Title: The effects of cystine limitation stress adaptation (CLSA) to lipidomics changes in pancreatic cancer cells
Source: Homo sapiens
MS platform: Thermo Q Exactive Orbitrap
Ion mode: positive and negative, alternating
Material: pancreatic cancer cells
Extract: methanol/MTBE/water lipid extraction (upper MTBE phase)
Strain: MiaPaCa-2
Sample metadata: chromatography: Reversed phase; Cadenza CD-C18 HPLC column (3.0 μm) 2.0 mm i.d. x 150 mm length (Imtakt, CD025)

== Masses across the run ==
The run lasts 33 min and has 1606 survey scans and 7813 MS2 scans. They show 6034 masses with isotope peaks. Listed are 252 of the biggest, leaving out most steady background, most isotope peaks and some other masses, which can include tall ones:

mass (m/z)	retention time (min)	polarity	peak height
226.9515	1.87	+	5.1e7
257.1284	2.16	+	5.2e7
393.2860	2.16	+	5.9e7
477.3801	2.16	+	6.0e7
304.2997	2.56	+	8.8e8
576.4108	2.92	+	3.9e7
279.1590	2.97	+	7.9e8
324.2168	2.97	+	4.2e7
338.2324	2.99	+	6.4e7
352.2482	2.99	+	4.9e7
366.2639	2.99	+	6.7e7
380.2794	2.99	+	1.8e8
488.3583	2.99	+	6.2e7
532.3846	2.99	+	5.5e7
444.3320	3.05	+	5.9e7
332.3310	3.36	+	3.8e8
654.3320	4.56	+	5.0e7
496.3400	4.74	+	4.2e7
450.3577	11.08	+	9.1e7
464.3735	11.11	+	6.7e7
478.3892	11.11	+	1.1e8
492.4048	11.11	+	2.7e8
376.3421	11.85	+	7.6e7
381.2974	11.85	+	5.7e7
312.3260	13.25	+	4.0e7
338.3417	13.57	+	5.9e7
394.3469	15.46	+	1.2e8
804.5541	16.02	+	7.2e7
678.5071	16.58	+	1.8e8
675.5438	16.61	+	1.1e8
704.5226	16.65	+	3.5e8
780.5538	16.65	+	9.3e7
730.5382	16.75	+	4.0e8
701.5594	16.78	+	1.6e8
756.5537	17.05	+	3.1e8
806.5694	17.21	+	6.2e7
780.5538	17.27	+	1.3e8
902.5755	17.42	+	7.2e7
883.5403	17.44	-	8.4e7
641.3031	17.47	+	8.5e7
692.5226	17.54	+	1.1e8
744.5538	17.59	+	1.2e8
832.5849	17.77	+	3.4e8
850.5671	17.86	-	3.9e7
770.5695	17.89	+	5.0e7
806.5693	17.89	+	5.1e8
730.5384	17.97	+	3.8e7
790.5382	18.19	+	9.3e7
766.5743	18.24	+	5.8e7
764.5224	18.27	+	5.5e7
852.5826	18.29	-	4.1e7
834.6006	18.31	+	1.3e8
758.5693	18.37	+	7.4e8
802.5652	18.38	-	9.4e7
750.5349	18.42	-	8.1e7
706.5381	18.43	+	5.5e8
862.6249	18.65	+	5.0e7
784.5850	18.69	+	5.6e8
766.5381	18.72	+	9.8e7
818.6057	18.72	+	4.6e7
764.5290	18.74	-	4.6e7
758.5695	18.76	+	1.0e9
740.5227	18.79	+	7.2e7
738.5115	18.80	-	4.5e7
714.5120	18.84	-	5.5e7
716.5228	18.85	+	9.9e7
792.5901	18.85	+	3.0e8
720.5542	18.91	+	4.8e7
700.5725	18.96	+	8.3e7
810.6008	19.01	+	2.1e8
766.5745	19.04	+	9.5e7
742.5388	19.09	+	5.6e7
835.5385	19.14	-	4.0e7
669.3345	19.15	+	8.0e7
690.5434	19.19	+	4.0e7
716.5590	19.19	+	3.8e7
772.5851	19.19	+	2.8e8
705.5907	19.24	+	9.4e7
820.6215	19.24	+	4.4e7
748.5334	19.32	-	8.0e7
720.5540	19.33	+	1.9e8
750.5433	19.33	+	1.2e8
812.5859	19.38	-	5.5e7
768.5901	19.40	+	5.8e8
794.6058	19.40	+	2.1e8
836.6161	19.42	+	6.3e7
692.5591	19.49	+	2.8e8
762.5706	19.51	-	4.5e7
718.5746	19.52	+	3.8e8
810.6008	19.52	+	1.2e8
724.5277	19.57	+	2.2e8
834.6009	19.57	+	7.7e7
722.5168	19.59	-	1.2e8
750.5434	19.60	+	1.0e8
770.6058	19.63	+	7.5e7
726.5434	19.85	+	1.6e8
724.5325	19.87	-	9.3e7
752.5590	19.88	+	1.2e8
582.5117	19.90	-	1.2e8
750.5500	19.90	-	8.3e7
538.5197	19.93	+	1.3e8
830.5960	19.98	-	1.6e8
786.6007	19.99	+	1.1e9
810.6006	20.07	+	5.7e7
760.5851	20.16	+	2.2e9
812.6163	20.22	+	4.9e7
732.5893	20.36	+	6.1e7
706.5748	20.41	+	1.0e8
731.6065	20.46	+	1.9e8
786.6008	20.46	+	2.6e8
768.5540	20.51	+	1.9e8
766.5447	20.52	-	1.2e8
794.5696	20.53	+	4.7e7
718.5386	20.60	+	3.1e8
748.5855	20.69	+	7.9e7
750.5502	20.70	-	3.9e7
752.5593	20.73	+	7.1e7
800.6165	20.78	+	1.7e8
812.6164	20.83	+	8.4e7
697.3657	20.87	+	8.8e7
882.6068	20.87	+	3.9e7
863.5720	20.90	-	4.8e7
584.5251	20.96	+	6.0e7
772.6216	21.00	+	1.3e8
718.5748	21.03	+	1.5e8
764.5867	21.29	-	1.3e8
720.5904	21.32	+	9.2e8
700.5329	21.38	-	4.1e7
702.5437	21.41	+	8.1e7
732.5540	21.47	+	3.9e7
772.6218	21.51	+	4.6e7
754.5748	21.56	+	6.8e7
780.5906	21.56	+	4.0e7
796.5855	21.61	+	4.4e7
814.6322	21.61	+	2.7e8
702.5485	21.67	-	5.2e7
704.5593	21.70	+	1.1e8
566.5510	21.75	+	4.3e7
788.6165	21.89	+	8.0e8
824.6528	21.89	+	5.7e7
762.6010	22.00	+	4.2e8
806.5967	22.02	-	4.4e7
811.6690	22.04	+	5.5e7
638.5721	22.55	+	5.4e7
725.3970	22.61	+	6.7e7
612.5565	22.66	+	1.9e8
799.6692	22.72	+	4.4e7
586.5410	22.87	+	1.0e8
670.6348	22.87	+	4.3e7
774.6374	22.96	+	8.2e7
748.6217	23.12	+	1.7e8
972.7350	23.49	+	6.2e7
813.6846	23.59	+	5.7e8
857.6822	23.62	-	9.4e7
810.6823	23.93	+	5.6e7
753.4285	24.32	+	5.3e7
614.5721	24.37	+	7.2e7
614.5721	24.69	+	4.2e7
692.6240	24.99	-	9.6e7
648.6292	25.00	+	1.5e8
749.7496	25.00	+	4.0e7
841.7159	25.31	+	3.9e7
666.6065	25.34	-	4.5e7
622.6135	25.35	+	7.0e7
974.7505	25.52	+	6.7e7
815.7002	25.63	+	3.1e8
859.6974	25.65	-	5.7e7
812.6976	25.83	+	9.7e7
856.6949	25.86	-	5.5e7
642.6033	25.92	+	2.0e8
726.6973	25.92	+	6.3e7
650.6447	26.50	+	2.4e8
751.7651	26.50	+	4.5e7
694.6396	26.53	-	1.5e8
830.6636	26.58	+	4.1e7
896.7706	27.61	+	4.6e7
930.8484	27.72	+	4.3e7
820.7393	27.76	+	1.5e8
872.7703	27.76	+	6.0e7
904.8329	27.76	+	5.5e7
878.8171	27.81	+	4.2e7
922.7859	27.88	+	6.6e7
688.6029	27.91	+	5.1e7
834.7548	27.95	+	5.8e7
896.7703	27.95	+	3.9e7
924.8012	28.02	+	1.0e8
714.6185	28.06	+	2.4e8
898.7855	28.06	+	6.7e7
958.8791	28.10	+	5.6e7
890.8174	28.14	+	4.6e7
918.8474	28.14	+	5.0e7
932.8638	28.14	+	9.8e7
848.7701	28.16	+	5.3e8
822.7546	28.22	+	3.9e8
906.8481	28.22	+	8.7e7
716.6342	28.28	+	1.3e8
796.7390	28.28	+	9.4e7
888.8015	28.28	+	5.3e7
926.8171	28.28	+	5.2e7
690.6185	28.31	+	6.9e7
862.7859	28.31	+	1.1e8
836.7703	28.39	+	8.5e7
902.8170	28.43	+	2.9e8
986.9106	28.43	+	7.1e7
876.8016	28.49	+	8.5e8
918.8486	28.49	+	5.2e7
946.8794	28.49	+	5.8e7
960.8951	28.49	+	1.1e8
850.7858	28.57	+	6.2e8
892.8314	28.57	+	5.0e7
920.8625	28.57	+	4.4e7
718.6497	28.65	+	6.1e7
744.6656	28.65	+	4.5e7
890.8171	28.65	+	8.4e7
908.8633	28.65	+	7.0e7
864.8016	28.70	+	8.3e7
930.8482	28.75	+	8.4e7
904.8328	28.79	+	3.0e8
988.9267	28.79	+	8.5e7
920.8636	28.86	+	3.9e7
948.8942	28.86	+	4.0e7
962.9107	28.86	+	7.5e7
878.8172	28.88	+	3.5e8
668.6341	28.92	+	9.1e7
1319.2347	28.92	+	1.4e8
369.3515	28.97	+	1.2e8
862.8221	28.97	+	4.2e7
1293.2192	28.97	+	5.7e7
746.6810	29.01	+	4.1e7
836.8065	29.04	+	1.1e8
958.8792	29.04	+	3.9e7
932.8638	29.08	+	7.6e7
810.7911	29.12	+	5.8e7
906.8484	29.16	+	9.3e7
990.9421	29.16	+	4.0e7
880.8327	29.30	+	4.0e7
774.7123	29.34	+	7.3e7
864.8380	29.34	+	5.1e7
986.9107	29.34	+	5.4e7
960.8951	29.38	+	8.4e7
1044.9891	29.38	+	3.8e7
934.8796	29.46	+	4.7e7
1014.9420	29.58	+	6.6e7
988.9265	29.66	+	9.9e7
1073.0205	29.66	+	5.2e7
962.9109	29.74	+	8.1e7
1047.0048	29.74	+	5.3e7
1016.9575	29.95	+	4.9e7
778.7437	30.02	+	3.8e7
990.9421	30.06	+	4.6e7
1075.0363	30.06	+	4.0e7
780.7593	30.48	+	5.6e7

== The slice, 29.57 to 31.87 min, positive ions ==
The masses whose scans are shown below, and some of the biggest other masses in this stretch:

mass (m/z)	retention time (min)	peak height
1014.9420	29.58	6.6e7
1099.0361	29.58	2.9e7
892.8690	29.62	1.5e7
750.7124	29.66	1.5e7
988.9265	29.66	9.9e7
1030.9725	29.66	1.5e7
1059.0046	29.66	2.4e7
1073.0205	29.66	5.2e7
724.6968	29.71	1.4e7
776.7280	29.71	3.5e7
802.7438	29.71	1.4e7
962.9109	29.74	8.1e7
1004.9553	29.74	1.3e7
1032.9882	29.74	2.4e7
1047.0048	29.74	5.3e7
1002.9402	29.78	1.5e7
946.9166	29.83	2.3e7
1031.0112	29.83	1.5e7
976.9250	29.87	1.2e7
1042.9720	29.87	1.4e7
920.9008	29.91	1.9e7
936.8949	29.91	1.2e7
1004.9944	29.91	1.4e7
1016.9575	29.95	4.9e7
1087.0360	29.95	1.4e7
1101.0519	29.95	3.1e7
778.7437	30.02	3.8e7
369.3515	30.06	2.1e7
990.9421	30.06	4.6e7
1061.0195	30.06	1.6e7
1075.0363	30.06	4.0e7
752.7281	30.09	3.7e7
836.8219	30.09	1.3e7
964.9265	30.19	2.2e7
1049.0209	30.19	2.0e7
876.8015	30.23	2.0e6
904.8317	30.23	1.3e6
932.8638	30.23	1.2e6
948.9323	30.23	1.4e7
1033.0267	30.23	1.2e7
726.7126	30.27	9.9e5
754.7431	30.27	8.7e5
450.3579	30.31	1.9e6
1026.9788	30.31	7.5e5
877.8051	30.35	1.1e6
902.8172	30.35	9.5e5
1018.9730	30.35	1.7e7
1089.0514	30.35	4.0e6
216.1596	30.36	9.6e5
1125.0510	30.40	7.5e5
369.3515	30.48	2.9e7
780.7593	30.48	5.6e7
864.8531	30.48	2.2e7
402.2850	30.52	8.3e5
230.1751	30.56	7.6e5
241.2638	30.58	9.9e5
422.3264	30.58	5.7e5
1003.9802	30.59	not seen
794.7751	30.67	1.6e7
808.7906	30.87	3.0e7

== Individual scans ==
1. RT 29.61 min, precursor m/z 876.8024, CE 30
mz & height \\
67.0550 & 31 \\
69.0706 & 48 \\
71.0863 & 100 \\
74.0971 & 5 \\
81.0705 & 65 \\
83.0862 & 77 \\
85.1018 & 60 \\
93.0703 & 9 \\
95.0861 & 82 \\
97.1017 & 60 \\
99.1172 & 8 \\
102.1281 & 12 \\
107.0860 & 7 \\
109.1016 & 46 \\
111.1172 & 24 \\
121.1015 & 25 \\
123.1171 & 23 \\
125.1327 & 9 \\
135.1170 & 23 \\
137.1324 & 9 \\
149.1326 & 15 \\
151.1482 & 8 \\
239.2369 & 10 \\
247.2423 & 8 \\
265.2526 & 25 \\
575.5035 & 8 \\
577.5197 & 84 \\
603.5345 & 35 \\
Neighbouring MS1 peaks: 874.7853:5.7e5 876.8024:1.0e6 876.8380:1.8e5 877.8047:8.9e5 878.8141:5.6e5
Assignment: Ion formula C55H106NO6+; adduct and structure open. Estimated probability 1.00.
Peaks:
  67.0550: C5H7+
  69.0706: C5H9+
  71.0863: C5H11+
  81.0705: C6H9+
  83.0862: C6H11+
  85.1018: C6H13+
  93.0703: C7H9+
  95.0861: C7H11+
  97.1017: C7H13+
  99.1172: C7H15+
  107.0860: C8H11+
  109.1016: C8H13+
  111.1172: C8H15+
  121.1015: C9H13+
  123.1171: C9H15+
  125.1327: C9H17+
  135.1170: C10H15+
  137.1324: C10H17+
  149.1326: C11H17+
  151.1482: C11H19+
  239.2369: C16H31O+
  247.2423: C18H31+
  265.2526: C18H33O+
  575.5035: C37H67O4+
  577.5197: C37H69O4+
  603.5345: C39H71O4+

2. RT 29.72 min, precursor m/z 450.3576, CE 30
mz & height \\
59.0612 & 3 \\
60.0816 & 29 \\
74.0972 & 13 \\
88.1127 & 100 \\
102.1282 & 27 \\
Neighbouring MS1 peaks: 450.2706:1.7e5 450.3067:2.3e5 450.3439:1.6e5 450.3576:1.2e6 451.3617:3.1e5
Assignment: Level 4: C27H48NO4+.
Peaks:
  60.0816: C3H10N+
  74.0972: C4H12N+
  88.1127: C5H14N+
  102.1282: C6H16N+

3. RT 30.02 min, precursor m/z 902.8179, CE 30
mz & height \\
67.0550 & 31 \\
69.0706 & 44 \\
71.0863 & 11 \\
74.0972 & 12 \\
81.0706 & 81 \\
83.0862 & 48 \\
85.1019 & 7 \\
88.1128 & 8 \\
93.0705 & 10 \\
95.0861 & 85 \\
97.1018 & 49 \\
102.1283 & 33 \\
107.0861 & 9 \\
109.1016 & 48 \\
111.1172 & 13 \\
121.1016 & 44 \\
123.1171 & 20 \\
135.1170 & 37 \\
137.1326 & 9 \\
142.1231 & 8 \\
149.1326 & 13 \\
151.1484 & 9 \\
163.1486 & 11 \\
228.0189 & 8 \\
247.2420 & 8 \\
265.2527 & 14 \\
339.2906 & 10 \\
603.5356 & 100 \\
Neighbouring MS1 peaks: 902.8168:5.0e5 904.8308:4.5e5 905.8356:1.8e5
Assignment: Ion formula C57H108NO6+; adduct and structure open. Estimated probability 1.00. Class: Glycerolipids.
Peaks:
  67.0550: C5H7+
  69.0706: C5H9+
  71.0863: C5H11+
  81.0706: C6H9+
  83.0862: C6H11+
  85.1019: C6H13+
  93.0705: C7H9+
  95.0861: C7H11+
  97.1018: C7H13+
  107.0861: C8H11+
  109.1016: C8H13+
  111.1172: C8H15+
  121.1016: C9H13+
  123.1171: C9H15+
  135.1170: C10H15+
  137.1326: C10H17+
  149.1326: C11H17+
  151.1484: C11H19+
  163.1486: C12H19+
  247.2420: C18H31+
  265.2527: C18H33O+
  339.2906: C21H39O3+
  603.5356: C39H71O4+

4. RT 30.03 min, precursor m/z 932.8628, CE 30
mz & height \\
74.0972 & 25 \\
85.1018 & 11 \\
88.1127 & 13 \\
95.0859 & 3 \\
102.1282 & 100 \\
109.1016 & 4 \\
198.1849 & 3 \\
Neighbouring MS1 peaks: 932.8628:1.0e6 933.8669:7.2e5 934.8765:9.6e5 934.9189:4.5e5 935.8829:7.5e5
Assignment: Tentative composition C59H114NO6+. Estimated probability 0.80.
Peaks:
  85.1018: C6H13+

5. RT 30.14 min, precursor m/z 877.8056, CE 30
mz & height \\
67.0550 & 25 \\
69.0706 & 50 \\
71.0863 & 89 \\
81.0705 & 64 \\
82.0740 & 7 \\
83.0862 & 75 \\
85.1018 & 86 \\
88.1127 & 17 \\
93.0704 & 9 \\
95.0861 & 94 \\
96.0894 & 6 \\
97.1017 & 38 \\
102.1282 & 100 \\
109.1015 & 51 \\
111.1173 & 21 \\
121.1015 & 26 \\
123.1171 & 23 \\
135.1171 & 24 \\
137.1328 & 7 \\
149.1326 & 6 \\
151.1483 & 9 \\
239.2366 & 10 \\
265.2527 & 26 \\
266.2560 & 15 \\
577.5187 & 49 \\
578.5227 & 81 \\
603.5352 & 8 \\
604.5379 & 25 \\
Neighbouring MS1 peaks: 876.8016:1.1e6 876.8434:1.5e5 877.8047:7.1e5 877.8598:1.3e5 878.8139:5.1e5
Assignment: Ion formula C55H106NO6+; adduct and structure open. What was isolated is the M+1 isotope of that ion. Estimated probability 0.95.

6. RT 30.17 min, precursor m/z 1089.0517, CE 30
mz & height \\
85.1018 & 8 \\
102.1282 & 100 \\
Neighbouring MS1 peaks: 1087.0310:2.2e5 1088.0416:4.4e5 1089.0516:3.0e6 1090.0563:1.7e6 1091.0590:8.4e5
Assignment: Tentative composition C70H138NO6+. Estimated probability 0.64.
Peaks:
  85.1018: C6H13+

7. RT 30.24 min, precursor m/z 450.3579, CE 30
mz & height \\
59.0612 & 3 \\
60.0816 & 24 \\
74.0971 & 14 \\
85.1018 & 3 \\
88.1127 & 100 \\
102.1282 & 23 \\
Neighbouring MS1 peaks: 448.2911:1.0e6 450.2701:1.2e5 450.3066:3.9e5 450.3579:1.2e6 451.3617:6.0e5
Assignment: The ion is best explained as C27H48NO4+.
Peaks:
  60.0816: C3H10N+
  74.0971: C4H12N+
  88.1127: C5H14N+
  102.1282: C6H16N+

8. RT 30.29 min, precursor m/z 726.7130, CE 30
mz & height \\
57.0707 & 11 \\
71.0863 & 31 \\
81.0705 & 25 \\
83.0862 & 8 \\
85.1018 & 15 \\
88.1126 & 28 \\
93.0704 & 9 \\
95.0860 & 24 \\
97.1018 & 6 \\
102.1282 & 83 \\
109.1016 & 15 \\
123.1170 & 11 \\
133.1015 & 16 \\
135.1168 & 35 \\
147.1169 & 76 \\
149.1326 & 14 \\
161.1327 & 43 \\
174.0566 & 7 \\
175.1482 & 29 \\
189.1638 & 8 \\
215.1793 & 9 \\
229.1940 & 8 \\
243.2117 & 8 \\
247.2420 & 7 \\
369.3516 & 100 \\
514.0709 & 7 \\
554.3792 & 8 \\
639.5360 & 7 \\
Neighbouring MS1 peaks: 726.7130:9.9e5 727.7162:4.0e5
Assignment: Ion formula C49H92NO2+; adduct and structure open. Estimated probability 0.99. Class: Steroids and steroid derivatives.
Peaks:
  57.0707: C4H9+
  71.0863: C5H11+
  81.0705: C6H9+
  83.0862: C6H11+
  85.1018: C6H13+
  93.0704: C7H9+
  95.0860: C7H11+
  97.1018: C7H13+
  109.1016: C8H13+
  123.1170: C9H15+
  133.1015: C10H13+
  135.1168: C10H15+
  147.1169: C11H15+
  149.1326: C11H17+
  161.1327: C12H17+
  175.1482: C13H19+
  189.1638: C14H21+
  215.1793: C16H23+
  243.2117: C18H27+
  247.2420: C18H31+
  369.3516: C27H45+

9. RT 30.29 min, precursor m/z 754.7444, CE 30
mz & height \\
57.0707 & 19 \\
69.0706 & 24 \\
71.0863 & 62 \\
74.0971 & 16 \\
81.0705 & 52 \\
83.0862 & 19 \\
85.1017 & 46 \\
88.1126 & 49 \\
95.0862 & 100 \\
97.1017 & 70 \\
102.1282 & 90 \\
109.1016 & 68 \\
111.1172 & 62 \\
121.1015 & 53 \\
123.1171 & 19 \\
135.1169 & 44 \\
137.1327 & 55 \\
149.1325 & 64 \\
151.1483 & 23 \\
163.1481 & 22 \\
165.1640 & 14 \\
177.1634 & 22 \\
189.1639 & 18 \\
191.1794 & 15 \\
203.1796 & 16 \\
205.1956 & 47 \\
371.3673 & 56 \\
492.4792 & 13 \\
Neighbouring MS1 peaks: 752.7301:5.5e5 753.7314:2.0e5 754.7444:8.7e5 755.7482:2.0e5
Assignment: Ion formula C51H96NO2+; adduct and structure open. Estimated probability 0.97.
Peaks:
  57.0707: C4H9+
  69.0706: C5H9+
  71.0863: C5H11+
  81.0705: C6H9+
  83.0862: C6H11+
  85.1017: C6H13+
  95.0862: C7H11+
  97.1017: C7H13+
  109.1016: C8H13+
  111.1172: C8H15+
  121.1015: C9H13+
  123.1171: C9H15+
  135.1169: C10H15+
  137.1327: C10H17+
  149.1325: C11H17+
  151.1483: C11H19+
  163.1481: C12H19+
  165.1640: C12H21+
  177.1634: C13H21+
  189.1639: C14H21+
  191.1794: C14H23+
  203.1796: C15H23+
  205.1956: C15H25+
  371.3673: C27H47+
  492.4792: C32H62NO2+

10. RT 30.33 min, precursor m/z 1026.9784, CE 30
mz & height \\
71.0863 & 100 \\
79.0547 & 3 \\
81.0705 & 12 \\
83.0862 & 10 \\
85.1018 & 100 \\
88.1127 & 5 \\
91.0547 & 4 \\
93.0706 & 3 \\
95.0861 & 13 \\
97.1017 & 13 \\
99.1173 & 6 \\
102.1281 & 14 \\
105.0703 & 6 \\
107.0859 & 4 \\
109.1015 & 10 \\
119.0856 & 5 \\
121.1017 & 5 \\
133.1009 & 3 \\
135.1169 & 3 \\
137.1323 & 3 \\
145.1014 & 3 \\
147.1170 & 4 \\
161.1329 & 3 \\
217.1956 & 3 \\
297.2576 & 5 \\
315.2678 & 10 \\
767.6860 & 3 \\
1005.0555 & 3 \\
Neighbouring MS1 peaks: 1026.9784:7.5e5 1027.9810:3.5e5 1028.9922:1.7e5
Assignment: Tentative composition C67H128NO5+. This ion alone may not settle the call. Estimated probability 0.81.
Peaks:
  71.0863: C5H11+
  81.0705: C6H9+
  83.0862: C6H11+
  85.1018: C6H13+
  88.1127: C5H14N+
  95.0861: C7H11+
  97.1017: C7H13+
  99.1173: C7H15+
  102.1281: C6H16N+
  105.0703: C8H9+
  109.1015: C8H13+
  119.0856: C9H11+
  121.1017: C9H13+
  297.2576: C22H33+
  315.2678: C22H35O+

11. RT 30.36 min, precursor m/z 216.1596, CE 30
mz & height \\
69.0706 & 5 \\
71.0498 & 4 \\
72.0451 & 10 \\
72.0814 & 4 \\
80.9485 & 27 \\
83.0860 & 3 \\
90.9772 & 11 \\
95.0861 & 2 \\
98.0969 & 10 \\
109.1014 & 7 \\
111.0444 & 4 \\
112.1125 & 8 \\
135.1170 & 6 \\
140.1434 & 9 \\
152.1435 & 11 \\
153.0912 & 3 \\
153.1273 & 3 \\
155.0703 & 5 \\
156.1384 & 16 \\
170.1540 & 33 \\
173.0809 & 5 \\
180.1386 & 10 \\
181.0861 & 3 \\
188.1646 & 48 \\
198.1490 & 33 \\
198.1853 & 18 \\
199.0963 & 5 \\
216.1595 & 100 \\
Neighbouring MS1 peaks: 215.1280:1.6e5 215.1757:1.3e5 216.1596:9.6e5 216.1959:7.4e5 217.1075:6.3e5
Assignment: Ion C11H22NO3+, likely [M+H]+ of C11H21NO3; structure open. Estimated probability 0.80.
Peaks:
  69.0706: C5H9+
  71.0498: C4H7O+
  72.0451: C3H6NO+
  72.0814: C4H10N+
  83.0860: C6H11+
  98.0969: C6H12N+
  109.1014: C8H13+
  111.0444: C6H7O2+
  112.1125: C7H14N+
  135.1170: C10H15+
  140.1434: C9H18N+ (loss of C2H4O3)
  152.1435: C10H18N+ (loss of CH2O2 + H2O)
  153.0912: C9H13O2+
  153.1273: C10H17O+ (loss of CH5NO2)
  156.1384: C9H18NO+ (loss of C2H4O2)
  170.1540: C10H20NO+ (loss of CH2O2)
  180.1386: C11H18NO+ (loss of 2 H2O)
  188.1646: C10H22NO2+ (loss of CO)
  198.1490: C11H20NO2+ (loss of H2O)
  216.1595: C11H22NO3+ (precursor)

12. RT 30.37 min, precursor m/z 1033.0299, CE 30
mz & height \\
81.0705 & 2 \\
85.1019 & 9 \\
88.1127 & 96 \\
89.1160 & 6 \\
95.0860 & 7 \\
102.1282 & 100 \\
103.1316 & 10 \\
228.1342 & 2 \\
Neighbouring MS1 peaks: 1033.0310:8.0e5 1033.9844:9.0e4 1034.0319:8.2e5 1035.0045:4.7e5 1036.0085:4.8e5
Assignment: Small ions: 102.1282 C6H16N+, 95.0860 C7H11+, 88.1127 C5H14N+, 85.1019 C6H13+.

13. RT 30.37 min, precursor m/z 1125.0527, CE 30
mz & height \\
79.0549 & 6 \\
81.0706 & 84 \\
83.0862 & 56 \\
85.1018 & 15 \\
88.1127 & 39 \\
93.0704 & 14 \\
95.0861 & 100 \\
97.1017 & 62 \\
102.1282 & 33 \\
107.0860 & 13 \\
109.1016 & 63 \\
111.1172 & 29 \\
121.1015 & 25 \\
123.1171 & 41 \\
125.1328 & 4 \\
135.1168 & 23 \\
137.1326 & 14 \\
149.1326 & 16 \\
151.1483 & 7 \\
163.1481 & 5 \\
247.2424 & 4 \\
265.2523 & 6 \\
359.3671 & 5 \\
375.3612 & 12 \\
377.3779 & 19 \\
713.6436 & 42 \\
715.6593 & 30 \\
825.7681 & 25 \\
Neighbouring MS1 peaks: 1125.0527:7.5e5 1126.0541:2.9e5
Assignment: Ion formula C73H138NO6+; adduct and structure open. Estimated probability 0.94.
Peaks:
  79.0549: C6H7+
  81.0706: C6H9+
  83.0862: C6H11+
  85.1018: C6H13+
  93.0704: C7H9+
  95.0861: C7H11+
  97.1017: C7H13+
  107.0860: C8H11+
  109.1016: C8H13+
  111.1172: C8H15+
  121.1015: C9H13+
  123.1171: C9H15+
  125.1328: C9H17+
  135.1168: C10H15+
  137.1326: C10H17+
  149.1326: C11H17+
  151.1483: C11H19+
  163.1481: C12H19+
  265.2523: C18H33O+
  359.3671: C26H47+
  375.3612: C26H47O+
  377.3779: C26H49O+
  713.6436: C47H85O4+
  715.6593: C47H87O4+
  825.7681: C55H101O4+

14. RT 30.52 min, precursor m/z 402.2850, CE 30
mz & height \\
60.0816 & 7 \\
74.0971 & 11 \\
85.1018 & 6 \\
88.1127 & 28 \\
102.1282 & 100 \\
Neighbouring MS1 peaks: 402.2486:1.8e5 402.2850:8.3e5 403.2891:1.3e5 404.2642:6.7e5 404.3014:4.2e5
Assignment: Tentative composition C21H40NO6+. Estimated probability 0.72.
Peaks:
  60.0816: C3H10N+
  74.0971: C4H12N+
  85.1018: C6H13+
  88.1127: C5H14N+
  102.1282: C6H16N+

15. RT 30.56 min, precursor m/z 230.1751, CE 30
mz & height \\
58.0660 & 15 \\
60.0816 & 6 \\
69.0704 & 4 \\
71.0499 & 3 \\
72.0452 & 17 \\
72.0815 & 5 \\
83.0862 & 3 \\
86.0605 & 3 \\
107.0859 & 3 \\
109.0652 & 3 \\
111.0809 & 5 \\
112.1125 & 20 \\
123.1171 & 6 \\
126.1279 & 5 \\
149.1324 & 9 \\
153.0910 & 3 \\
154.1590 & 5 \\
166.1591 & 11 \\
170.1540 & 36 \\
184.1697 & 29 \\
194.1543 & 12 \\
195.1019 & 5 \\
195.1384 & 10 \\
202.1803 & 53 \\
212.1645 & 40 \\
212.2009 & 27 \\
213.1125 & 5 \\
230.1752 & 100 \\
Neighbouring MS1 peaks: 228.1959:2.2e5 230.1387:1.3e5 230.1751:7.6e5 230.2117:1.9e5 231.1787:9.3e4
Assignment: Ion formula C12H24NO3+; adduct and structure open. Estimated probability 0.97.
Peaks:
  58.0660: C3H8N+
  60.0816: C3H10N+
  69.0704: C5H9+
  71.0499: C4H7O+
  72.0452: C3H6NO+
  72.0815: C4H10N+
  83.0862: C6H11+
  86.0605: C4H8NO+
  107.0859: C8H11+
  109.0652: C7H9O+
  111.0809: C7H11O+
  112.1125: C7H14N+
  123.1171: C9H15+
  126.1279: C8H16N+
  149.1324: C11H17+
  153.0910: C9H13O2+
  154.1590: C10H20N+ (loss of C2H4O3)
  166.1591: C11H20N+ (loss of CH2O2 + H2O)
  170.1540: C10H20NO+ (loss of C2H4O2)
  184.1697: C11H22NO+ (loss of CH2O2)
  194.1543: C12H20NO+ (loss of 2 H2O)
  195.1384: C12H19O2+ (loss of H2O + NH3)
  202.1803: C11H24NO2+ (loss of CO)
  212.1645: C12H22NO2+ (loss of H2O)
  230.1752: C12H24NO3+ (precursor)

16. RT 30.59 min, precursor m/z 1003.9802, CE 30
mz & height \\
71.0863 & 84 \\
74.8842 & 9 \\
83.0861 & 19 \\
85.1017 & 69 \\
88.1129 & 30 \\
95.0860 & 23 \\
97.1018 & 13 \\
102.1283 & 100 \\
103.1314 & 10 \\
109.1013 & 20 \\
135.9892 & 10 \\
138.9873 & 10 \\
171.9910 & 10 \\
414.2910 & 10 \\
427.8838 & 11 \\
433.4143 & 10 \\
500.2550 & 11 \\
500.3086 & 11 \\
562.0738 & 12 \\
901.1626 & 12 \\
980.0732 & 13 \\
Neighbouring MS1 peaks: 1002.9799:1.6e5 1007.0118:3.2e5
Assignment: Small ions: 109.1013 C8H13+, 102.1283 C6H16N+, 97.1018 C7H13+, 95.0860 C7H11+, 85.1017 C6H13+, 83.0861 C6H11+.

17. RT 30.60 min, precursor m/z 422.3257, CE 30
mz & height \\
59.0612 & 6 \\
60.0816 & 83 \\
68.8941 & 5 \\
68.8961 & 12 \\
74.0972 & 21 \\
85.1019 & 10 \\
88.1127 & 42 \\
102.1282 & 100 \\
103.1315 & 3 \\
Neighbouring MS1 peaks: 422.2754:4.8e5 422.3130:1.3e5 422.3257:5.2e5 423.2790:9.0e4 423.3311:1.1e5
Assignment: Tentative composition C25H44NO4+. Estimated probability 0.73. The spectrum may be mixed.
Peaks:
  60.0816: C3H10N+
  74.0972: C4H12N+
  85.1019: C6H13+
  88.1127: C5H14N+
  102.1282: C6H16N+

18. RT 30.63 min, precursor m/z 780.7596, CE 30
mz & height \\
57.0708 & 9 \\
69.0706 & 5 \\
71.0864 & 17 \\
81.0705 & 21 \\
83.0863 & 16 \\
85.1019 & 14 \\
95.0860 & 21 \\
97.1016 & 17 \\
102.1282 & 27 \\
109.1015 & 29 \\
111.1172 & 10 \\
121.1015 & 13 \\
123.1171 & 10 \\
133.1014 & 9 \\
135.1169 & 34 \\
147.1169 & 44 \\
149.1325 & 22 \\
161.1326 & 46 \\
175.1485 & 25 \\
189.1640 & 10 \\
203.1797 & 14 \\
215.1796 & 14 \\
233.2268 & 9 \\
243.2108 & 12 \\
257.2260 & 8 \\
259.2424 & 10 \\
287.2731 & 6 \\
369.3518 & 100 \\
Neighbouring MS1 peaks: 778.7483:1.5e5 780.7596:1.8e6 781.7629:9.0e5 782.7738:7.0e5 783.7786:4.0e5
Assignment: Ion formula C53H98NO2+; adduct and structure open. Estimated probability 1.00.
Peaks:
  57.0708: C4H9+
  69.0706: C5H9+
  71.0864: C5H11+
  81.0705: C6H9+
  83.0863: C6H11+
  85.1019: C6H13+
  95.0860: C7H11+
  97.1016: C7H13+
  109.1015: C8H13+
  111.1172: C8H15+
  121.1015: C9H13+
  123.1171: C9H15+
  133.1014: C10H13+
  135.1169: C10H15+
  147.1169: C11H15+
  149.1325: C11H17+
  161.1326: C12H17+
  175.1485: C13H19+
  189.1640: C14H21+
  203.1797: C15H23+
  215.1796: C16H23+
  233.2268: C17H29+
  243.2108: C18H27+
  257.2260: C19H29+
  259.2424: C19H31+
  287.2731: C21H35+
  369.3518: C27H45+

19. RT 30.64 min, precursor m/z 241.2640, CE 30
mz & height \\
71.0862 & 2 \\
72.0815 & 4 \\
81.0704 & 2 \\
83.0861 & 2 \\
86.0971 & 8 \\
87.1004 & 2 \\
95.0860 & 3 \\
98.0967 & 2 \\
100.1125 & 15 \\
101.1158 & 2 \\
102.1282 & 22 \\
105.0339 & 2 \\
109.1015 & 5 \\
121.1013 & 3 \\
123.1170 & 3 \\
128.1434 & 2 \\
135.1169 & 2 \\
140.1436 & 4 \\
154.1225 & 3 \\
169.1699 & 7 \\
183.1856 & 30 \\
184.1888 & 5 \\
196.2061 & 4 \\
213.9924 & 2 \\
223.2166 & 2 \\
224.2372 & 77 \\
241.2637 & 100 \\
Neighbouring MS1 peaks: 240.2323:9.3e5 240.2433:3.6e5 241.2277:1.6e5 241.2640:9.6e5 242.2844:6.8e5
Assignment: Ion formula C15H33N2+; adduct and structure open. Estimated probability 1.00.
Peaks:
  72.0815: C4H10N+
  86.0971: C5H12N+
  100.1125: C6H14N+
  102.1282: C6H16N+
  109.1015: C8H13+
  140.1436: C9H18N+
  169.1699: C10H21N2+ (loss of C5H12)
  183.1856: C11H23N2+ (loss of C4H10)
  196.2061: C13H26N+ (loss of C2H7N)
  224.2372: C15H30N+ (loss of NH3)
  241.2637: C15H33N2+ (precursor)

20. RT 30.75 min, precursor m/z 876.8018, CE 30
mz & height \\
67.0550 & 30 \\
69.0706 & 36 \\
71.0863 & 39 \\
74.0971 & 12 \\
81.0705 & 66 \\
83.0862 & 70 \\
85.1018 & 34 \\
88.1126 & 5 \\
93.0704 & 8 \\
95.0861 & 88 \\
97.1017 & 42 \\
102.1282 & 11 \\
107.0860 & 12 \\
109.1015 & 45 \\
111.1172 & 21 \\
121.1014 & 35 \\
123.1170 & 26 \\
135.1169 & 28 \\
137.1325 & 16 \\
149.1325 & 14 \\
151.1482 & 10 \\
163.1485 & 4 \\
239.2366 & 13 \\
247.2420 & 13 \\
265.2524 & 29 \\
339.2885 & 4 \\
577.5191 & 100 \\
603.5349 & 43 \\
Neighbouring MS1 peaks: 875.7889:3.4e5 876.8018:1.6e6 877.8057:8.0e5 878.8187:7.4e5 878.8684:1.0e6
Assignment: Ion formula C55H106NO6+; adduct and structure open. Estimated probability 1.00. Class: Glycerolipids.
Peaks:
  67.0550: C5H7+
  69.0706: C5H9+
  71.0863: C5H11+
  81.0705: C6H9+
  83.0862: C6H11+
  85.1018: C6H13+
  93.0704: C7H9+
  95.0861: C7H11+
  97.1017: C7H13+
  107.0860: C8H11+
  109.1015: C8H13+
  111.1172: C8H15+
  121.1014: C9H13+
  123.1170: C9H15+
  135.1169: C10H15+
  137.1325: C10H17+
  149.1325: C11H17+
  151.1482: C11H19+
  163.1485: C12H19+
  239.2366: C16H31O+
  247.2420: C18H31+
  265.2524: C18H33O+
  339.2885: C21H39O3+
  577.5191: C37H69O4+
  603.5349: C39H71O4+

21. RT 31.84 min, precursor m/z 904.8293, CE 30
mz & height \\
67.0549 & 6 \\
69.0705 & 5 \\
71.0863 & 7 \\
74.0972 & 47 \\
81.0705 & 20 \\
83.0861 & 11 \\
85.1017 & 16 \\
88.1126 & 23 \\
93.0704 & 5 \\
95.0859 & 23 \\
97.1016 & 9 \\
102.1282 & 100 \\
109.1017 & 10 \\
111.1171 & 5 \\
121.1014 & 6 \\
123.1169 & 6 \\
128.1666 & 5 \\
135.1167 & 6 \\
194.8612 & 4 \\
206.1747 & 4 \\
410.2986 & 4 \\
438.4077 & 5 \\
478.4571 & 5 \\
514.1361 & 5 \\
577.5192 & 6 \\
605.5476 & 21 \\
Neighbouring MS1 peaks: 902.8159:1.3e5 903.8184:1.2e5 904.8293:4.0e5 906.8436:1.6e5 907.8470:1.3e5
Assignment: Ion formula C57H110NO6+; adduct and structure open. Estimated probability 0.96.
Peaks:
  67.0549: C5H7+
  69.0705: C5H9+
  71.0863: C5H11+
  81.0705: C6H9+
  83.0861: C6H11+
  85.1017: C6H13+
  93.0704: C7H9+
  95.0859: C7H11+
  97.1016: C7H13+
  109.1017: C8H13+
  111.1171: C8H15+
  121.1014: C9H13+
  123.1169: C9H15+
  135.1167: C10H15+
  206.1747: C10H24NO3+
  577.5192: C37H69O4+

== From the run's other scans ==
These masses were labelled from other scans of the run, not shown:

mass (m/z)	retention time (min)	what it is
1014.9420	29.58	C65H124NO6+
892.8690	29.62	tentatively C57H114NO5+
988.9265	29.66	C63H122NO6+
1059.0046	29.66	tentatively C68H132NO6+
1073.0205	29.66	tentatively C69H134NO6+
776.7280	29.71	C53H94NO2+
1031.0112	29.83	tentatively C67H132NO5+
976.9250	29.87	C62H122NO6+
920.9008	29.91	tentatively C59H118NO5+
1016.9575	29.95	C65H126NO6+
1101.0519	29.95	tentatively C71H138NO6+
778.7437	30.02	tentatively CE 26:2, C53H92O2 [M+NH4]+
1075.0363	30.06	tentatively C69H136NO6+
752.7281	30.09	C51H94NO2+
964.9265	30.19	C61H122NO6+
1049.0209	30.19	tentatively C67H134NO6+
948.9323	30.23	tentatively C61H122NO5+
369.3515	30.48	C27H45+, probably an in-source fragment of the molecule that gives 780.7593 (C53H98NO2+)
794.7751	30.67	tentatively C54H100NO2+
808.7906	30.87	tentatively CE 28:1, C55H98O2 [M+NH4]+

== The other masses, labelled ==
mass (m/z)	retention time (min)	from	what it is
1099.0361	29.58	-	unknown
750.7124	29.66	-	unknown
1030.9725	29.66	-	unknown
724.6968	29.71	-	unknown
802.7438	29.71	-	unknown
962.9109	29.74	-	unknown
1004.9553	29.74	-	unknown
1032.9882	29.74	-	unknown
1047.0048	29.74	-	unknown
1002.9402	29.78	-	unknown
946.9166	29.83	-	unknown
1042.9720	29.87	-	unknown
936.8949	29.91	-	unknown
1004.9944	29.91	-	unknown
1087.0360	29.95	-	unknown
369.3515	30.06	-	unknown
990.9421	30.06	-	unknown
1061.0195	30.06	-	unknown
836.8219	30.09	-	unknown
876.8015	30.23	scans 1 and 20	C55H106NO6+
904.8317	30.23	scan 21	C57H110NO6+
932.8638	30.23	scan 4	tentatively C59H114NO6+
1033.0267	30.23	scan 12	unknown
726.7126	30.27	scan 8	C49H92NO2+
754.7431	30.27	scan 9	C51H96NO2+
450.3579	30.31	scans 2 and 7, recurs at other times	C27H48NO4+ (perhaps background, or a peak's tail)
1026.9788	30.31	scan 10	tentatively C67H128NO5+
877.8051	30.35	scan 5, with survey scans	probably an isotope peak of 876.8015
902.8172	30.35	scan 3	C57H108NO6+
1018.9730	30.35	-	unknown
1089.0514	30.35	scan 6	tentatively C70H138NO6+
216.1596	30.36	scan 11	probably C11H21NO3 [M+H]+
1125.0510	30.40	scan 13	C73H138NO6+
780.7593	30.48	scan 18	C53H98NO2+
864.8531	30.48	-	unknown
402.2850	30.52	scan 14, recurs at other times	tentatively C21H40NO6+ (perhaps background, or a peak's tail)
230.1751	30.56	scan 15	C12H24NO3+
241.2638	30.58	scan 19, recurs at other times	C15H33N2+ (perhaps background, or a peak's tail)
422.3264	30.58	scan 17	tentatively C25H44NO4+ (the spectrum may be mixed)
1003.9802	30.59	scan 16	unknown